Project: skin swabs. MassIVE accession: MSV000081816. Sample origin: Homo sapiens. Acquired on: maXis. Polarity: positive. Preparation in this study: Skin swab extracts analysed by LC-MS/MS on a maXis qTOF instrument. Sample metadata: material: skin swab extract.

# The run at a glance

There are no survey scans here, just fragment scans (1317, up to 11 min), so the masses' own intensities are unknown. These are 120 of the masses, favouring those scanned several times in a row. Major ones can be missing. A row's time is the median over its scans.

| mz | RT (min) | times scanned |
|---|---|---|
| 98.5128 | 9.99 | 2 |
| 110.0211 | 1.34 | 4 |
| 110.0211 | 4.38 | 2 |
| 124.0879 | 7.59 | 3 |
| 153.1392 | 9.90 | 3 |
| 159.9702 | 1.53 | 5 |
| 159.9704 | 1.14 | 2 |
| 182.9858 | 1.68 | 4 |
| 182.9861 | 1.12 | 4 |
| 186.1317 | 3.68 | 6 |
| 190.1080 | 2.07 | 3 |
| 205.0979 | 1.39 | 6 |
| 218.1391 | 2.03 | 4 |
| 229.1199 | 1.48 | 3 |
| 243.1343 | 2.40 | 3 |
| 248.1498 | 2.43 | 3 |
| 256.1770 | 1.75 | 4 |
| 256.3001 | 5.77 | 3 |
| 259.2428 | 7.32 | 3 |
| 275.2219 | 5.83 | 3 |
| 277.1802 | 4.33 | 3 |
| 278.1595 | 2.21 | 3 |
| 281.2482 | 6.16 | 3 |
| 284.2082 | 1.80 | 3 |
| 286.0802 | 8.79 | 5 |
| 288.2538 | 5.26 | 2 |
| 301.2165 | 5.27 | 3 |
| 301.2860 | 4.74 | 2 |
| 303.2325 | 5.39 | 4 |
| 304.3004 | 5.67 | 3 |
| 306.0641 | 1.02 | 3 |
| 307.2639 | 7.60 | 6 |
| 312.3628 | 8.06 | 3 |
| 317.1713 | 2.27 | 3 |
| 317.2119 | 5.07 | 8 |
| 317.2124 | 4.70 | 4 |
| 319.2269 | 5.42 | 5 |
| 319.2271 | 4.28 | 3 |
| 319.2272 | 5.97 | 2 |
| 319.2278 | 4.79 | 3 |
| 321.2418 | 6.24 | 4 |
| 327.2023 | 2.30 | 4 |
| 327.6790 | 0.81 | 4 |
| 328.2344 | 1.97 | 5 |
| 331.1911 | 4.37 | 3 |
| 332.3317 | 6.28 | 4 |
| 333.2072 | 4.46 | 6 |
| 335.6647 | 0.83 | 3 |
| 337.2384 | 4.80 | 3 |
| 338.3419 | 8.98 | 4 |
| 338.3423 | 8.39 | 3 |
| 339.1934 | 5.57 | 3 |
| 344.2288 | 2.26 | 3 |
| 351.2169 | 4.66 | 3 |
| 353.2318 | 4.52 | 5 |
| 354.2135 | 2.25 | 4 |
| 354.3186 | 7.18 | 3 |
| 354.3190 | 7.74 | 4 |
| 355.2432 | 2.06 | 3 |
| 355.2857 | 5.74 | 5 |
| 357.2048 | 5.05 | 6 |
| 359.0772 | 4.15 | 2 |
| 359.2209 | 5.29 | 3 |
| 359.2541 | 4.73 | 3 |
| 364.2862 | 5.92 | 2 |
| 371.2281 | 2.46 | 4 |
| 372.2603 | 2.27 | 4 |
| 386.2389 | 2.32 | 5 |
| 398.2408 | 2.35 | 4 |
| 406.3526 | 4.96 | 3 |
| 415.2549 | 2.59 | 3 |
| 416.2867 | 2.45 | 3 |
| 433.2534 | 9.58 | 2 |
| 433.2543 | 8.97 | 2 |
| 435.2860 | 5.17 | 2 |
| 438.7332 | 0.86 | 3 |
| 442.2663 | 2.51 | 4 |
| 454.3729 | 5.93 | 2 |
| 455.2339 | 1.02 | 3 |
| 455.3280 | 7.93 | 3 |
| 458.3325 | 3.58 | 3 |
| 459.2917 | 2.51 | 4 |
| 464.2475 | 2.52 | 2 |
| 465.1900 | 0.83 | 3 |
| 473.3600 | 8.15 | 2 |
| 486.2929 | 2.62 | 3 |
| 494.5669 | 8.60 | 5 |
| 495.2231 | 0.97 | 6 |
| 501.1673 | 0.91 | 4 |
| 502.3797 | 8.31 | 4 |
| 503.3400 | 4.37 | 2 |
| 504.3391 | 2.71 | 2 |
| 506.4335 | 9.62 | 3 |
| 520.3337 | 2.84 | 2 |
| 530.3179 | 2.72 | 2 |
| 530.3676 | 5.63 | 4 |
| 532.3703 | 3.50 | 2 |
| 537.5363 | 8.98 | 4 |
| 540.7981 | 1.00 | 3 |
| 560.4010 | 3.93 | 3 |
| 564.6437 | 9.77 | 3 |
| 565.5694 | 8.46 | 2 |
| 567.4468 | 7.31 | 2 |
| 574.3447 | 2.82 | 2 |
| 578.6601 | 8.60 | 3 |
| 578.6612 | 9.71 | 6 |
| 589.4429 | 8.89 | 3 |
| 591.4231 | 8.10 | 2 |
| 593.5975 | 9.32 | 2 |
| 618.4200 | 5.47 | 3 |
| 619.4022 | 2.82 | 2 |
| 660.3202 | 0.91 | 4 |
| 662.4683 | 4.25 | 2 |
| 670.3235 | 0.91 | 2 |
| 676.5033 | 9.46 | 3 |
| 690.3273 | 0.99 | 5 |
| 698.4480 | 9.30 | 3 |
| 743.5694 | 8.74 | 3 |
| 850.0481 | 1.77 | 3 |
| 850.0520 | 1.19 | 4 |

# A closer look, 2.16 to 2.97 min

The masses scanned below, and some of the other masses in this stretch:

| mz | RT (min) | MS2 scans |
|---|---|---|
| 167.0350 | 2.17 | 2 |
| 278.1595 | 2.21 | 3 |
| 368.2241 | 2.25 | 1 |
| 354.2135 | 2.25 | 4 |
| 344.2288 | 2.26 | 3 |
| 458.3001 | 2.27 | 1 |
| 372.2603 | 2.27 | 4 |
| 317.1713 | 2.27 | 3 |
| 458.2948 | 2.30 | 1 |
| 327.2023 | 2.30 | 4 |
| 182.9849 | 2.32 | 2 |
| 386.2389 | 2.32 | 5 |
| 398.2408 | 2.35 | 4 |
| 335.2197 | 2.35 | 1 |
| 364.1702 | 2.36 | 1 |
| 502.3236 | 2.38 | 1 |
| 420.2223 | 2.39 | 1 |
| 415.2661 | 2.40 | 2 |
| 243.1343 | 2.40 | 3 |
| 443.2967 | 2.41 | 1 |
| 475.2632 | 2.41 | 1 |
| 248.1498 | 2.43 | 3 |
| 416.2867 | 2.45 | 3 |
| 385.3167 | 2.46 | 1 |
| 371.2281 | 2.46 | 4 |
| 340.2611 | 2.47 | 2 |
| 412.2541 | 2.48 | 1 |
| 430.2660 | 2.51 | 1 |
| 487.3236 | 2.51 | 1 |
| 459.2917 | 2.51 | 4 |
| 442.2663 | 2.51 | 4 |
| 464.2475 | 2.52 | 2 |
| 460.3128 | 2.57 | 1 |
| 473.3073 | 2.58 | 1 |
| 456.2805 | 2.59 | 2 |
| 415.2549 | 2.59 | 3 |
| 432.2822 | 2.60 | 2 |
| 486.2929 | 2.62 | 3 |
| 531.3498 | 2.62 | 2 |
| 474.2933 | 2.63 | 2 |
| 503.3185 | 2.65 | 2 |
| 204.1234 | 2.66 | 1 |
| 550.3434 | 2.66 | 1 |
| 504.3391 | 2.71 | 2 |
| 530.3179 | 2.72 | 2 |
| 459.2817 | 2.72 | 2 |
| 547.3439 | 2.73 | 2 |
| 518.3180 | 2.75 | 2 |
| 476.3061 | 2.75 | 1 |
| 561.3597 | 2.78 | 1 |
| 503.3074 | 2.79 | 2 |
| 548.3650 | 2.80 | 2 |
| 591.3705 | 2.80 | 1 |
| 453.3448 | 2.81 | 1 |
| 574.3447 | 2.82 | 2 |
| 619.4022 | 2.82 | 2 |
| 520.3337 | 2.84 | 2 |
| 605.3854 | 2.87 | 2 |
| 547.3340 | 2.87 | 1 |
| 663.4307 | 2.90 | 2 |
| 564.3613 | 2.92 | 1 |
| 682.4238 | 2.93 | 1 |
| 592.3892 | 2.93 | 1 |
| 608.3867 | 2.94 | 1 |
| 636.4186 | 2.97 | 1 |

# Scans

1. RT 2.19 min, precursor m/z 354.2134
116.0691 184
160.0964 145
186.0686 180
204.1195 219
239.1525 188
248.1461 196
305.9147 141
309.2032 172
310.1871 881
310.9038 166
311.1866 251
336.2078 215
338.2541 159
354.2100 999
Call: The ion is C15H32NO8+. A better scan would help confirm this.

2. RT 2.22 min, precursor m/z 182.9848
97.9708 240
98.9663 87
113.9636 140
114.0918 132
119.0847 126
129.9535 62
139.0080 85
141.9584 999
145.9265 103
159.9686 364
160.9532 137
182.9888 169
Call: Likely iron adduct ion: FeC5H7N2O2+.

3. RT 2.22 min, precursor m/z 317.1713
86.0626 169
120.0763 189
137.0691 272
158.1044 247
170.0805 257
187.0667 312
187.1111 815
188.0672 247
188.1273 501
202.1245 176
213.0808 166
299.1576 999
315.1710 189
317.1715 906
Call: Best ion formula, uncertain: C14H25N2O6+. A better scan would help confirm this.
Fragment ions:
- 137.0691 C7H9N2O+
- 170.0805 C8H12NO3+
- 187.1111 C13H15O+
- 188.1273 C9H18NO3+
- 202.1245 C13H16NO+
- 299.1576 C14H23N2O5+ loss of H2O
- 317.1715 C14H25N2O6+ precursor
Chance of each structure for C14H24N2O6 [M+H]+:
- Mycosporine-lysine, COC1=C(NCCCCC(N)C(=O)O)CC(O)(CO)CC1=O, p=0.10
- other, p=0.90

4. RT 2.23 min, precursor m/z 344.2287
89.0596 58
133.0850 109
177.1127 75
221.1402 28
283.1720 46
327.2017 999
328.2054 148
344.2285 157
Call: C14H30O8, seen as [M+NH4]+; assigned to heptaethylene glycol, OCCOCCOCCOCCOCCOCCOCCO.
Fragment ions:
- 89.0596 C4H9O2+ from *CCOCCO
- 133.0850 C6H13O3+ from *CCOCCOCCO
- 177.1127 C8H17O4+ from *CCOCCOCCOCCO
- 283.1720 C12H27O7+ from *OCCOCCOCCOCCOCCOCCO
- 327.2017 C14H31O8+ loss of NH3
- 344.2285 C14H34NO8+ precursor
Chance of each structure for C14H30O8 [M+NH4]+:
- heptaethylene glycol, OCCOCCOCCOCCOCCOCCOCCO, p=0.97
- other, p=0.03

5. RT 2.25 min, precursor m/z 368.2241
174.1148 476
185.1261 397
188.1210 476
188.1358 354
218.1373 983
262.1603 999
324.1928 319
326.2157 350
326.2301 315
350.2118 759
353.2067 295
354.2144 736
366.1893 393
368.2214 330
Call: Precursor loses H2O to 350.2118, C2H2O to 326.2157.

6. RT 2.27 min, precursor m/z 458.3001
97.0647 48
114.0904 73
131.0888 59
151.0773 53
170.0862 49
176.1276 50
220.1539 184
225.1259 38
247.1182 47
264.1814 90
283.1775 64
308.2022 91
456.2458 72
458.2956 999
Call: Likely formula C20H43NO10 ([M+H]+, ion C20H44NO10+). A better scan would help confirm this.
Fragment ions:
- 97.0647 C6H9O+
- 114.0904 C6H12NO+
- 176.1276 C8H18NO3+
- 220.1539 C10H22NO4+
- 225.1259 C16H17O+
- 247.1182 C11H19O6+
- 264.1814 C12H26NO5+
- 283.1775 C12H27O7+
- 458.2956 C20H44NO10+ precursor
Chance of each structure for C20H43NO10 [M+H]+:
- OCCOCCOCCOCCNCCOCCOCCOCCOCCOCCO, p=0.17
- other, p=0.83

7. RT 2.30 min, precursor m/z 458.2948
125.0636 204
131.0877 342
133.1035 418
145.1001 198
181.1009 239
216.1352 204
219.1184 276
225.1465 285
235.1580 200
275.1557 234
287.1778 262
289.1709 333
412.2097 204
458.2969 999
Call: Best ion formula, uncertain: C20H44NO10+. A better scan would help confirm this.

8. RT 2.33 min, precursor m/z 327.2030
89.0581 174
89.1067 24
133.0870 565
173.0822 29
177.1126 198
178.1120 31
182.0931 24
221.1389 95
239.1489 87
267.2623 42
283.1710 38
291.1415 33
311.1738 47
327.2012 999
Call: Elutes with scan 4, and the two masses fit one molecule, C14H30O8, as [M+NH4]+ there and [M+H]+ here. C14H30O8, seen as [M+H]+; assigned to heptaethylene glycol, OCCOCCOCCOCCOCCOCCOCCO. Likely class: Organooxygen compounds.
Fragment ions:
- 89.0581 C4H9O2+ from *CCOCCO
- 133.0870 C6H13O3+ from *CCOCCOCCO
- 173.0822 C8H13O4+
- 177.1126 C8H17O4+ from *CCOCCOCCOCCO
- 221.1389 C10H21O5+ from *CCOCCOCCOCCOCCO
- 239.1489 C10H23O6+ from *OCCOCCOCCOCCOCCO
- 327.2012 C14H31O8+ precursor
Chance of each structure for C14H30O8 [M+H]+:
- heptaethylene glycol, OCCOCCOCCOCCOCCOCCOCCO, p=0.93
- other, p=0.07

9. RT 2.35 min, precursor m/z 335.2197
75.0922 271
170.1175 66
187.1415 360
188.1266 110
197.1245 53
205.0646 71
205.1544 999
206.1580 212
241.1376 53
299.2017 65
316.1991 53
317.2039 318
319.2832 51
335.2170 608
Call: Tentatively CC(C)(CO)C(O)C(=O)NCCCNC(=O)C(O)C(C)(C)CO (C15H30N2O6, [M+H]+). A better scan would help confirm this.
Fragment ions:
- 75.0922 C3H11N2+
- 170.1175 C9H16NO2+
- 188.1266 C9H18NO3+
- 205.1544 C9H21N2O3+
- 241.1376 C8H21N2O6+ loss of C7H10
- 317.2039 C15H29N2O5+ loss of H2O
- 335.2170 C15H31N2O6+ precursor
Chance of each structure for C15H30N2O6 [M+H]+:
- CC(C)(CO)C(O)C(=O)NCCCNC(=O)C(O)C(C)(C)CO, p=0.63
- other, p=0.37

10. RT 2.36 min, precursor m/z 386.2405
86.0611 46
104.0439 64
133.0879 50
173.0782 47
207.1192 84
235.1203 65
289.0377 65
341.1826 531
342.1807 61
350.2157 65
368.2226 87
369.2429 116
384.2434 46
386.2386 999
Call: Best ion formula, uncertain: C20H33N3NaO3+. A better scan would help confirm this.
Fragment ions:
- 86.0611 C4H8NO+
- 341.1826 C18H26N2NaO3+ loss of C2H7N
- 342.1807 C17H25N3NaO3+ loss of C3H8
- 386.2386 C20H33N3NaO3+ precursor

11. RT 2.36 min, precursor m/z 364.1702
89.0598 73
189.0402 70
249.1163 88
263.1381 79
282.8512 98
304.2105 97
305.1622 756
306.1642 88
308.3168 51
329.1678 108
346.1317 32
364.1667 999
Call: Tentative formulas, best first: C16H31NO4PS+ 0.19. Low-mass fragments fit 89.0598 C4H9O2+.

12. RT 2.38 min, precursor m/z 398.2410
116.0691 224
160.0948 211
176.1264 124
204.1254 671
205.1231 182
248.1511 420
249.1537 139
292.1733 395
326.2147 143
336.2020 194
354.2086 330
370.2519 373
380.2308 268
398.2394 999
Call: Likely formula C17H35NO9 ([M+H]+, ion C17H36NO9+). A better scan would help confirm this.
Fragment ions:
- 116.0691 C5H10NO2+
- 160.0948 C7H14NO3+
- 176.1264 C8H18NO3+
- 205.1231 C13H17O2+
- 248.1511 C11H22NO5+
- 292.1733 C13H26NO6+
- 326.2147 C14H32NO7+ loss of C3H4O2
- 336.2020 C15H30NO7+ loss of C2H6O2
- 354.2086 C15H32NO8+ loss of C2H4O
- 380.2308 C17H34NO8+ loss of H2O
- 398.2394 C17H36NO9+ precursor
Chance of each structure for C17H35NO9 [M+H]+:
- O=CN(CCOCCOCCOCCO)CCOCCOCCOCCO (in silico), p=0.10
- other, p=0.90

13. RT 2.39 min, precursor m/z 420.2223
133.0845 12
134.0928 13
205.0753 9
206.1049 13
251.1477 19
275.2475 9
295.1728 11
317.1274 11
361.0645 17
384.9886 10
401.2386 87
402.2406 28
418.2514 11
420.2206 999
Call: Appears at about the same time as scan 12, and together they fit one molecule, C17H35NO9, as [M+H]+ there and [M+Na]+ here. That would make the ion C17H35NNaO9+.

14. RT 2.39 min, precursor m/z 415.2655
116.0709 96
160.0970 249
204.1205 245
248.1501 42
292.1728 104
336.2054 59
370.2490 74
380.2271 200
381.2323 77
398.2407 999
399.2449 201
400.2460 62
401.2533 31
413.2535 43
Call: Elutes with scan 12, and the two masses fit one molecule, C17H35NO9, as [M+H]+ there and [M+NH4]+ here. The ion is then C17H39N2O9+.
Fragment ions:
- 116.0709 C5H10NO2+
- 160.0970 C7H14NO3+
- 204.1205 C9H18NO4+
- 380.2271 C17H34NO8+ loss of H2O + NH3
- 398.2407 C17H36NO9+ loss of NH3

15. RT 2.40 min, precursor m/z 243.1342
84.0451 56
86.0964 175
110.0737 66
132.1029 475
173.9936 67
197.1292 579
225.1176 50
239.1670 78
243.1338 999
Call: Likely formula C11H18N2O4 ([M+H]+, ion C11H19N2O4+). Likely class: Carboxylic acids and derivatives.
Fragment ions:
- 84.0451 C4H6NO+
- 86.0964 C5H12N+
- 132.1029 C6H14NO2+
- 197.1292 C10H17N2O2+ loss of CH2O2
- 243.1338 C11H19N2O4+ precursor
Chance of each structure for C11H18N2O4 [M+H]+:
- Pyroglutamylleucine, CC(C)CC(NC(=O)C1CCC(=O)N1)C(=O)O, p=0.43
- PyroglutamylIsoleucine, CCC(C)C(NC(=O)C1CCC(=O)N1)C(=O)O, p=0.09
- other, p=0.48

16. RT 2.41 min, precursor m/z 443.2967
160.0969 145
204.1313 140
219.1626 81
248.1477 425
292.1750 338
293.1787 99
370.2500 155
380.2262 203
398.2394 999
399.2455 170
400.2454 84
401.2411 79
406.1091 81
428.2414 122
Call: Precursor loses C2H7N to 398.2394.

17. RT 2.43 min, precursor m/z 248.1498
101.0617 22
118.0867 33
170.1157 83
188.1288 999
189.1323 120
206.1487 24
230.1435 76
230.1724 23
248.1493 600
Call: Likely formula C11H21NO5 ([M+H]+, ion C11H22NO5+).
Fragment ions:
- 170.1157 C9H16NO2+ loss of C2H6O3
- 188.1288 C9H18NO3+ loss of C2H4O2
- 248.1493 C11H22NO5+ precursor

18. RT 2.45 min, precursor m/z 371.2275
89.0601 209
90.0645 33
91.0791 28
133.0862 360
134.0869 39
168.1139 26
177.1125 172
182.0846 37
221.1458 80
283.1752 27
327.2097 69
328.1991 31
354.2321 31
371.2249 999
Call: Best ion formula, uncertain: C16H35O9+.
Fragment ions:
- 89.0601 C4H9O2+
- 133.0862 C6H13O3+
- 177.1125 C8H17O4+
- 283.1752 C12H27O7+ loss of C4H8O2

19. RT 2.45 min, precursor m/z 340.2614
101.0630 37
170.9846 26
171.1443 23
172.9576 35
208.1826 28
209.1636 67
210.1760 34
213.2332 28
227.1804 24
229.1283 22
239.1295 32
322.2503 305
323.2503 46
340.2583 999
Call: Likely formula C18H33N3O3 ([M+H]+, ion C18H34N3O3+). A better scan would help confirm this.
Fragment ions:
- 209.1636 C12H21N2O+
- 213.2332 C13H29N2+
- 227.1804 C17H23+
- 322.2503 C18H32N3O2+ loss of H2O
- 340.2583 C18H34N3O3+ precursor
Chance of each structure for C18H33N3O3 [M+H]+:
- O=C1CCCCCNC(=O)CCCCCNC(=O)CCCCCN1, p=0.35
- 1-[4,6-bis(1-hydroxypentyl)-1,3,5-triazin-2-yl]pentan-1-ol, CCCCC(O)c1nc(C(O)CCCC)nc(C(O)CCCC)n1, p=0.03
- other, p=0.62

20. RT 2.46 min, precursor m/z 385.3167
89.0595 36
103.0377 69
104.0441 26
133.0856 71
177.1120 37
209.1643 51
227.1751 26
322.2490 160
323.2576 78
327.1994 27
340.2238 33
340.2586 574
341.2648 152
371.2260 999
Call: Precursor loses C2H7N to 340.2586. Low-mass fragments fit 103.0377 C4H7O3+.

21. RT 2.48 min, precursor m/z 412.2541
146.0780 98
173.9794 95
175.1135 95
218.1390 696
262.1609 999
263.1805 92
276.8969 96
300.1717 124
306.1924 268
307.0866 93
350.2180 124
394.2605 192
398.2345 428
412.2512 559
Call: Best ion formula, uncertain: C18H38NO9+. Another ion of the same compound would help confirm this.
Fragment ions:
- 175.1135 C12H15O+
- 218.1390 C10H20NO4+
- 306.1924 C14H28NO6+
- 350.2180 C16H32NO7+ loss of C2H6O2
- 398.2345 C17H36NO9+ loss of CH2
- 412.2512 C18H38NO9+ precursor

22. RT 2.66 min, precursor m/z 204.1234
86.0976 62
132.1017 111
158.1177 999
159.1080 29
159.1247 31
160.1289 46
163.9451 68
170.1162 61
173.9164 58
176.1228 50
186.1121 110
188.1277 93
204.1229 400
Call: The ion is C9H18NO4+. Likely class: Carboxylic acids and derivatives.
Fragment ions:
- 86.0976 C5H12N+
- 132.1017 C6H14NO2+ loss of C3H4O2
- 158.1177 C8H16NO2+ loss of CH2O2
- 186.1121 C9H16NO3+ loss of H2O
- 204.1229 C9H18NO4+ precursor

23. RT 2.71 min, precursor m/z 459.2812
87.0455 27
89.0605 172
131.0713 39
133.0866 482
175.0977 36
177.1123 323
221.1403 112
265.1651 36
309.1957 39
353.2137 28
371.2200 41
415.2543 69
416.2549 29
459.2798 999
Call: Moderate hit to decaethylene glycol, OCCOCCOCCOCCOCCOCCOCCOCCOCCOCCO; C20H42O11 as [M+H]+. The formula is firmer than the structure. Belongs to Organic oxygen compounds / Organooxygen compounds.
Fragment ions:
- 87.0455 C4H7O2+
- 89.0605 C4H9O2+
- 131.0713 C6H11O3+
- 133.0866 C6H13O3+
- 175.0977 C8H15O4+
- 177.1123 C8H17O4+
- 221.1403 C10H21O5+
- 265.1651 C12H25O6+
- 353.2137 C16H33O8+
- 415.2543 C18H39O10+ loss of C2H4O
- 459.2798 C20H43O11+ precursor

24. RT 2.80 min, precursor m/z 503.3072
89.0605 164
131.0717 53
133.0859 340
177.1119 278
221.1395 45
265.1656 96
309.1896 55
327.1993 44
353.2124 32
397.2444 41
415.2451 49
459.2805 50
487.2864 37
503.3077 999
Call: The ion is C22H47O12+.
Fragment ions:
- 89.0605 C4H9O2+
- 131.0717 C6H11O3+
- 133.0859 C6H13O3+
- 177.1119 C8H17O4+
- 221.1395 C10H21O5+
- 265.1656 C12H25O6+
- 309.1896 C14H29O7+
- 327.1993 C14H31O8+
- 353.2124 C16H33O8+
- 397.2444 C18H37O9+
- 459.2805 C20H43O11+ loss of C2H4O
- 503.3077 C22H47O12+ precursor

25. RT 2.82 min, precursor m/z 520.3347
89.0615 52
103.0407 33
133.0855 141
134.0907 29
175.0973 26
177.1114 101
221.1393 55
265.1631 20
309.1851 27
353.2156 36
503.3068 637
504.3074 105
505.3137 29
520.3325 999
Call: Likely undecaethylene glycol, OCCOCCOCCOCCOCCOCCOCCOCCOCCOCCOCCO (C22H46O12, [M+NH4]+). Likely class: Organooxygen compounds.
Fragment ions:
- 89.0615 C4H9O2+ from *CCOCCO
- 133.0855 C6H13O3+ from *CCOCCOCCO
- 175.0973 C8H15O4+
- 177.1114 C8H17O4+ from *CCOCCOCCOCCO
- 221.1393 C10H21O5+ from *CCOCCOCCOCCOCCO
- 503.3068 C22H47O12+ loss of NH3
- 520.3325 C22H50NO12+ precursor
Chance of each structure for C22H46O12 [M+NH4]+:
- undecaethylene glycol, OCCOCCOCCOCCOCCOCCOCCOCCOCCOCCOCCO, p=0.83
- other, p=0.17

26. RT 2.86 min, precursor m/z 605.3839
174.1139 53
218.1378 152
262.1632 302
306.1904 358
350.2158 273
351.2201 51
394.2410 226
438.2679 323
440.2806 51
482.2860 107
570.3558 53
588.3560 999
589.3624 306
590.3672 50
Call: The ion is C26H57N2O13+. Another ion of the same compound would help confirm this.
Fragment ions:
- 174.1139 C8H16NO3+
- 218.1378 C10H20NO4+
- 262.1632 C12H24NO5+
- 306.1904 C14H28NO6+
- 440.2806 C20H42NO9+
- 588.3560 C26H54NO13+ loss of NH3

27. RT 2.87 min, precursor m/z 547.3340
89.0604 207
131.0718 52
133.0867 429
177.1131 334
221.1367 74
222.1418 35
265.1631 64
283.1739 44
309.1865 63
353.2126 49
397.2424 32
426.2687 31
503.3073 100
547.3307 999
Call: The ion is C24H51O13+. Likely class: Organooxygen compounds.
Fragment ions:
- 89.0604 C4H9O2+
- 131.0718 C6H11O3+
- 133.0867 C6H13O3+
- 177.1131 C8H17O4+
- 221.1367 C10H21O5+
- 265.1631 C12H25O6+
- 283.1739 C12H27O7+
- 353.2126 C16H33O8+
- 397.2424 C18H37O9+
- 503.3073 C22H47O12+ loss of C2H4O
- 547.3307 C24H51O13+ precursor

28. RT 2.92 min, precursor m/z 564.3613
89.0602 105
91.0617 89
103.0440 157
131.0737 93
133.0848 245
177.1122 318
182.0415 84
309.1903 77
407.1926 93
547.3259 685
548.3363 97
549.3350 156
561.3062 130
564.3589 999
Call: Likely dodecaethylene glycol, OCCOCCOCCOCCOCCOCCOCCOCCOCCOCCOCCOCCO (C24H50O13, [M+NH4]+).
Fragment ions:
- 89.0602 C4H9O2+ from *CCOCCO
- 133.0848 C6H13O3+ from *CCOCCOCCO
- 177.1122 C8H17O4+ from *CCOCCOCCOCCO
- 309.1903 C14H29O7+ from *CCOCCOCCOCCOCCOCCOCCO
- 547.3259 C24H51O13+ loss of NH3
- 564.3589 C24H54NO13+ precursor
Chance of each structure for C24H50O13 [M+NH4]+:
- dodecaethylene glycol, OCCOCCOCCOCCOCCOCCOCCOCCOCCOCCOCCOCCO, p=0.83
- other, p=0.17

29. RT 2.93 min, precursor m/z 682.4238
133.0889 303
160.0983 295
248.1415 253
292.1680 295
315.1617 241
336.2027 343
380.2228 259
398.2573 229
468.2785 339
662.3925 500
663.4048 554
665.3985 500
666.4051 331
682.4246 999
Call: Tentative formulas, best first: C35H60N3O10+ 0.28. Precursor loses NH3 to 665.3985.

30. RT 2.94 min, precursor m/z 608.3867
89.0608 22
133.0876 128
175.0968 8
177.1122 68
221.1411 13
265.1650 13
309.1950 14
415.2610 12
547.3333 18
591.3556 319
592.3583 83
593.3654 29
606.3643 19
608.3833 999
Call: The ion is C26H58NO14+.
Fragment ions:
- 89.0608 C4H9O2+
- 177.1122 C8H17O4+
- 547.3333 C24H51O13+ loss of C2H7NO
- 591.3556 C26H55O14+ loss of NH3
- 608.3833 C26H58NO14+ precursor

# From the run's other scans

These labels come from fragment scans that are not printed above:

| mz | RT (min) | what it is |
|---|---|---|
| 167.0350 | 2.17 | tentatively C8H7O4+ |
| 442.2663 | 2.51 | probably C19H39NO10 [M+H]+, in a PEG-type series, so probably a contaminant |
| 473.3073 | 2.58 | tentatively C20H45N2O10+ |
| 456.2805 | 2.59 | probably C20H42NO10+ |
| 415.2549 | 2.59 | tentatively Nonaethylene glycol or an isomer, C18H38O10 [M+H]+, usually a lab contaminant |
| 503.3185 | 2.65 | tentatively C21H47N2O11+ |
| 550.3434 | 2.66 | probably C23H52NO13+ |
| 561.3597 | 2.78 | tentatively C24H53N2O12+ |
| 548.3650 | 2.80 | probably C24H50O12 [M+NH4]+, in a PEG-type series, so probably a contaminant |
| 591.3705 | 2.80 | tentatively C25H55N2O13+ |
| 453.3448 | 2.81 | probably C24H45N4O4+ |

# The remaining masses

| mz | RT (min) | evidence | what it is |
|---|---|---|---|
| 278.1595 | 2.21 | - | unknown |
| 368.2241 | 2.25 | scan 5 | unknown |
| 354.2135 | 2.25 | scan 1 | probably C15H32NO8+, in a PEG-type series, so probably a contaminant |
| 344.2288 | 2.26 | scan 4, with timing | probably [M+NH4]+ of the molecule that gives 327.2023 (heptaethylene glycol), usually a lab contaminant |
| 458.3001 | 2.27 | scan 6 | probably C20H43NO10 [M+H]+ |
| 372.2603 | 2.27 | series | likely an ethoxylated polymer, one of a series 44.026 Da apart in neutral mass |
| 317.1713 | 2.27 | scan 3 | tentatively C14H25N2O6+ |
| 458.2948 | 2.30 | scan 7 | tentatively C20H44NO10+ |
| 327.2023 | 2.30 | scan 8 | heptaethylene glycol, C14H30O8 [M+H]+, usually a lab contaminant |
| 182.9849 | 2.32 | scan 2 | probably an iron adduct ion |
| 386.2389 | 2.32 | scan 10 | tentatively C20H33N3NaO3+ |
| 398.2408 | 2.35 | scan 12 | probably C17H35NO9 [M+H]+, in a PEG-type series, so probably a contaminant |
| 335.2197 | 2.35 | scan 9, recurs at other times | tentatively CC(C)(CO)C(O)C(=O)NCCCNC(=O)C(O)C(C)(C)CO, C15H30N2O6 [M+H]+ (perhaps background, or a peak's tail) |
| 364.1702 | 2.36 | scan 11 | unknown |
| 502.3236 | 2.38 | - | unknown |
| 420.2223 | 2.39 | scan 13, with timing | probably [M+Na]+ of the molecule that gives 398.2408 (C17H35NO9), in a PEG-type series, so probably a contaminant |
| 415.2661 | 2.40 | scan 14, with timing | probably [M+NH4]+ of the molecule that gives 398.2408 (C17H35NO9), in a PEG-type series, so probably a contaminant |
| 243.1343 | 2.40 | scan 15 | probably C11H18N2O4 [M+H]+ |
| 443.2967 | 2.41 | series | likely an ethoxylated polymer, one of a series 44.026 Da apart in neutral mass |
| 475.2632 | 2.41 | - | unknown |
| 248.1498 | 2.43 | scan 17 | probably C11H21NO5 [M+H]+ |
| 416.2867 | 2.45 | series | likely an ethoxylated polymer, one of a series 44.026 Da apart in neutral mass |
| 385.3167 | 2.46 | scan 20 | unknown |
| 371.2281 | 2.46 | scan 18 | tentatively C16H35O9+, in a PEG-type series, so probably a contaminant |
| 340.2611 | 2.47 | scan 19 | probably C18H33N3O3 [M+H]+ |
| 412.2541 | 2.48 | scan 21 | tentatively C18H38NO9+ |
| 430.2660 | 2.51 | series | likely an ethoxylated polymer, one of a series 44.026 Da apart in neutral mass |
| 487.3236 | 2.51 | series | likely an ethoxylated polymer, one of a series 44.026 Da apart in neutral mass |
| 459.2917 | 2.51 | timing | probably [M+NH4]+ of the molecule that gives 442.2663 (C19H39NO10), in a PEG-type series, so probably a contaminant |
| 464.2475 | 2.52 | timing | probably [M+Na]+ of the molecule that gives 442.2663 (C19H39NO10), in a PEG-type series, so probably a contaminant |
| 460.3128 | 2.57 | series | likely an ethoxylated polymer, one of a series 44.026 Da apart in neutral mass |
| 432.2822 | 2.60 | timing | probably [M+NH4]+ of the molecule that gives 415.2549 (tentatively Nonaethylene glycol or an isomer), usually a lab contaminant |
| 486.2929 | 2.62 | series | likely an ethoxylated polymer, one of a series 44.026 Da apart in neutral mass |
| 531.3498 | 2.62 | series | likely an ethoxylated polymer, one of a series 44.026 Da apart in neutral mass |
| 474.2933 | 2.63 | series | likely an ethoxylated polymer, one of a series 44.026 Da apart in neutral mass |
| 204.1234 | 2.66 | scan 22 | C9H18NO4+ |
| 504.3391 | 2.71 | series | likely an ethoxylated polymer, one of a series 44.026 Da apart in neutral mass |
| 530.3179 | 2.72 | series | likely an ethoxylated polymer, one of a series 44.026 Da apart in neutral mass |
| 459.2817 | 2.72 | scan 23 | tentatively decaethylene glycol or an isomer, C20H42O11 [M+H]+, usually a lab contaminant |
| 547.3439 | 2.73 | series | likely an ethoxylated polymer, one of a series 44.026 Da apart in neutral mass |
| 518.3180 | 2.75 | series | likely an ethoxylated polymer, one of a series 44.026 Da apart in neutral mass |
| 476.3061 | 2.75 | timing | probably [M+NH4]+ of the molecule that gives 459.2817 (tentatively decaethylene glycol or an isomer), usually a lab contaminant |
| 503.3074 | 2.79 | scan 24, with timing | probably [M+H]+ of the molecule that gives 520.3337 (likely undecaethylene glycol), usually a lab contaminant |
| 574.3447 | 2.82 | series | likely an ethoxylated polymer, one of a series 44.026 Da apart in neutral mass |
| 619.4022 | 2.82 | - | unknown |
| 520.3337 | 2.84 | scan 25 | likely undecaethylene glycol, C22H46O12 [M+NH4]+, usually a lab contaminant |
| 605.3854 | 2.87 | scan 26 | probably C26H57N2O13+ |
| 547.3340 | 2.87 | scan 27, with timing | probably [M+H]+ of the molecule that gives 564.3613 (likely dodecaethylene glycol), usually a lab contaminant |
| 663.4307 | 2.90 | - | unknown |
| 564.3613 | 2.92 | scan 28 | likely dodecaethylene glycol, C24H50O13 [M+NH4]+, usually a lab contaminant |
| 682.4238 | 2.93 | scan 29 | unknown |
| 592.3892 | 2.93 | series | likely an ethoxylated polymer, one of a series 44.026 Da apart in neutral mass |
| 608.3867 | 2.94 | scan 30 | C26H58NO14+, in a PEG-type series, so probably a contaminant |
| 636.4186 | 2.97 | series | likely an ethoxylated polymer, one of a series 44.026 Da apart in neutral mass |

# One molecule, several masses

- At 2.30 min, 2 masses probably come from one molecule, heptaethylene glycol (C14H30O8), usually a lab contaminant: 327.2023 [M+H]+ and 344.2288 [M+NH4]+.
- At 2.35 min, 3 masses probably come from one molecule, C17H35NO9, in a PEG-type series, so probably a contaminant: 398.2408 [M+H]+, 420.2223 [M+Na]+ and 415.2661 [M+NH4]+.
- At 2.51 min, 3 masses probably come from one molecule, C19H39NO10, in a PEG-type series, so probably a contaminant: 442.2663 [M+H]+, 464.2475 [M+Na]+ and 459.2917 [M+NH4]+.
- At 2.59 min, 2 masses probably come from one molecule, tentatively Nonaethylene glycol or an isomer (C18H38O10), usually a lab contaminant: 415.2549 [M+H]+ and 432.2822 [M+NH4]+.
- At 2.72 min, 2 masses probably come from one molecule, tentatively decaethylene glycol or an isomer (C20H42O11), usually a lab contaminant: 459.2817 [M+H]+ and 476.3061 [M+NH4]+.
- At 2.84 min, 2 masses probably come from one molecule, likely undecaethylene glycol (C22H46O12), usually a lab contaminant: 520.3337 [M+NH4]+ and 503.3074 [M+H]+.
- At 2.92 min, 2 masses probably come from one molecule, likely dodecaethylene glycol (C24H50O13), usually a lab contaminant: 564.3613 [M+NH4]+ and 547.3340 [M+H]+.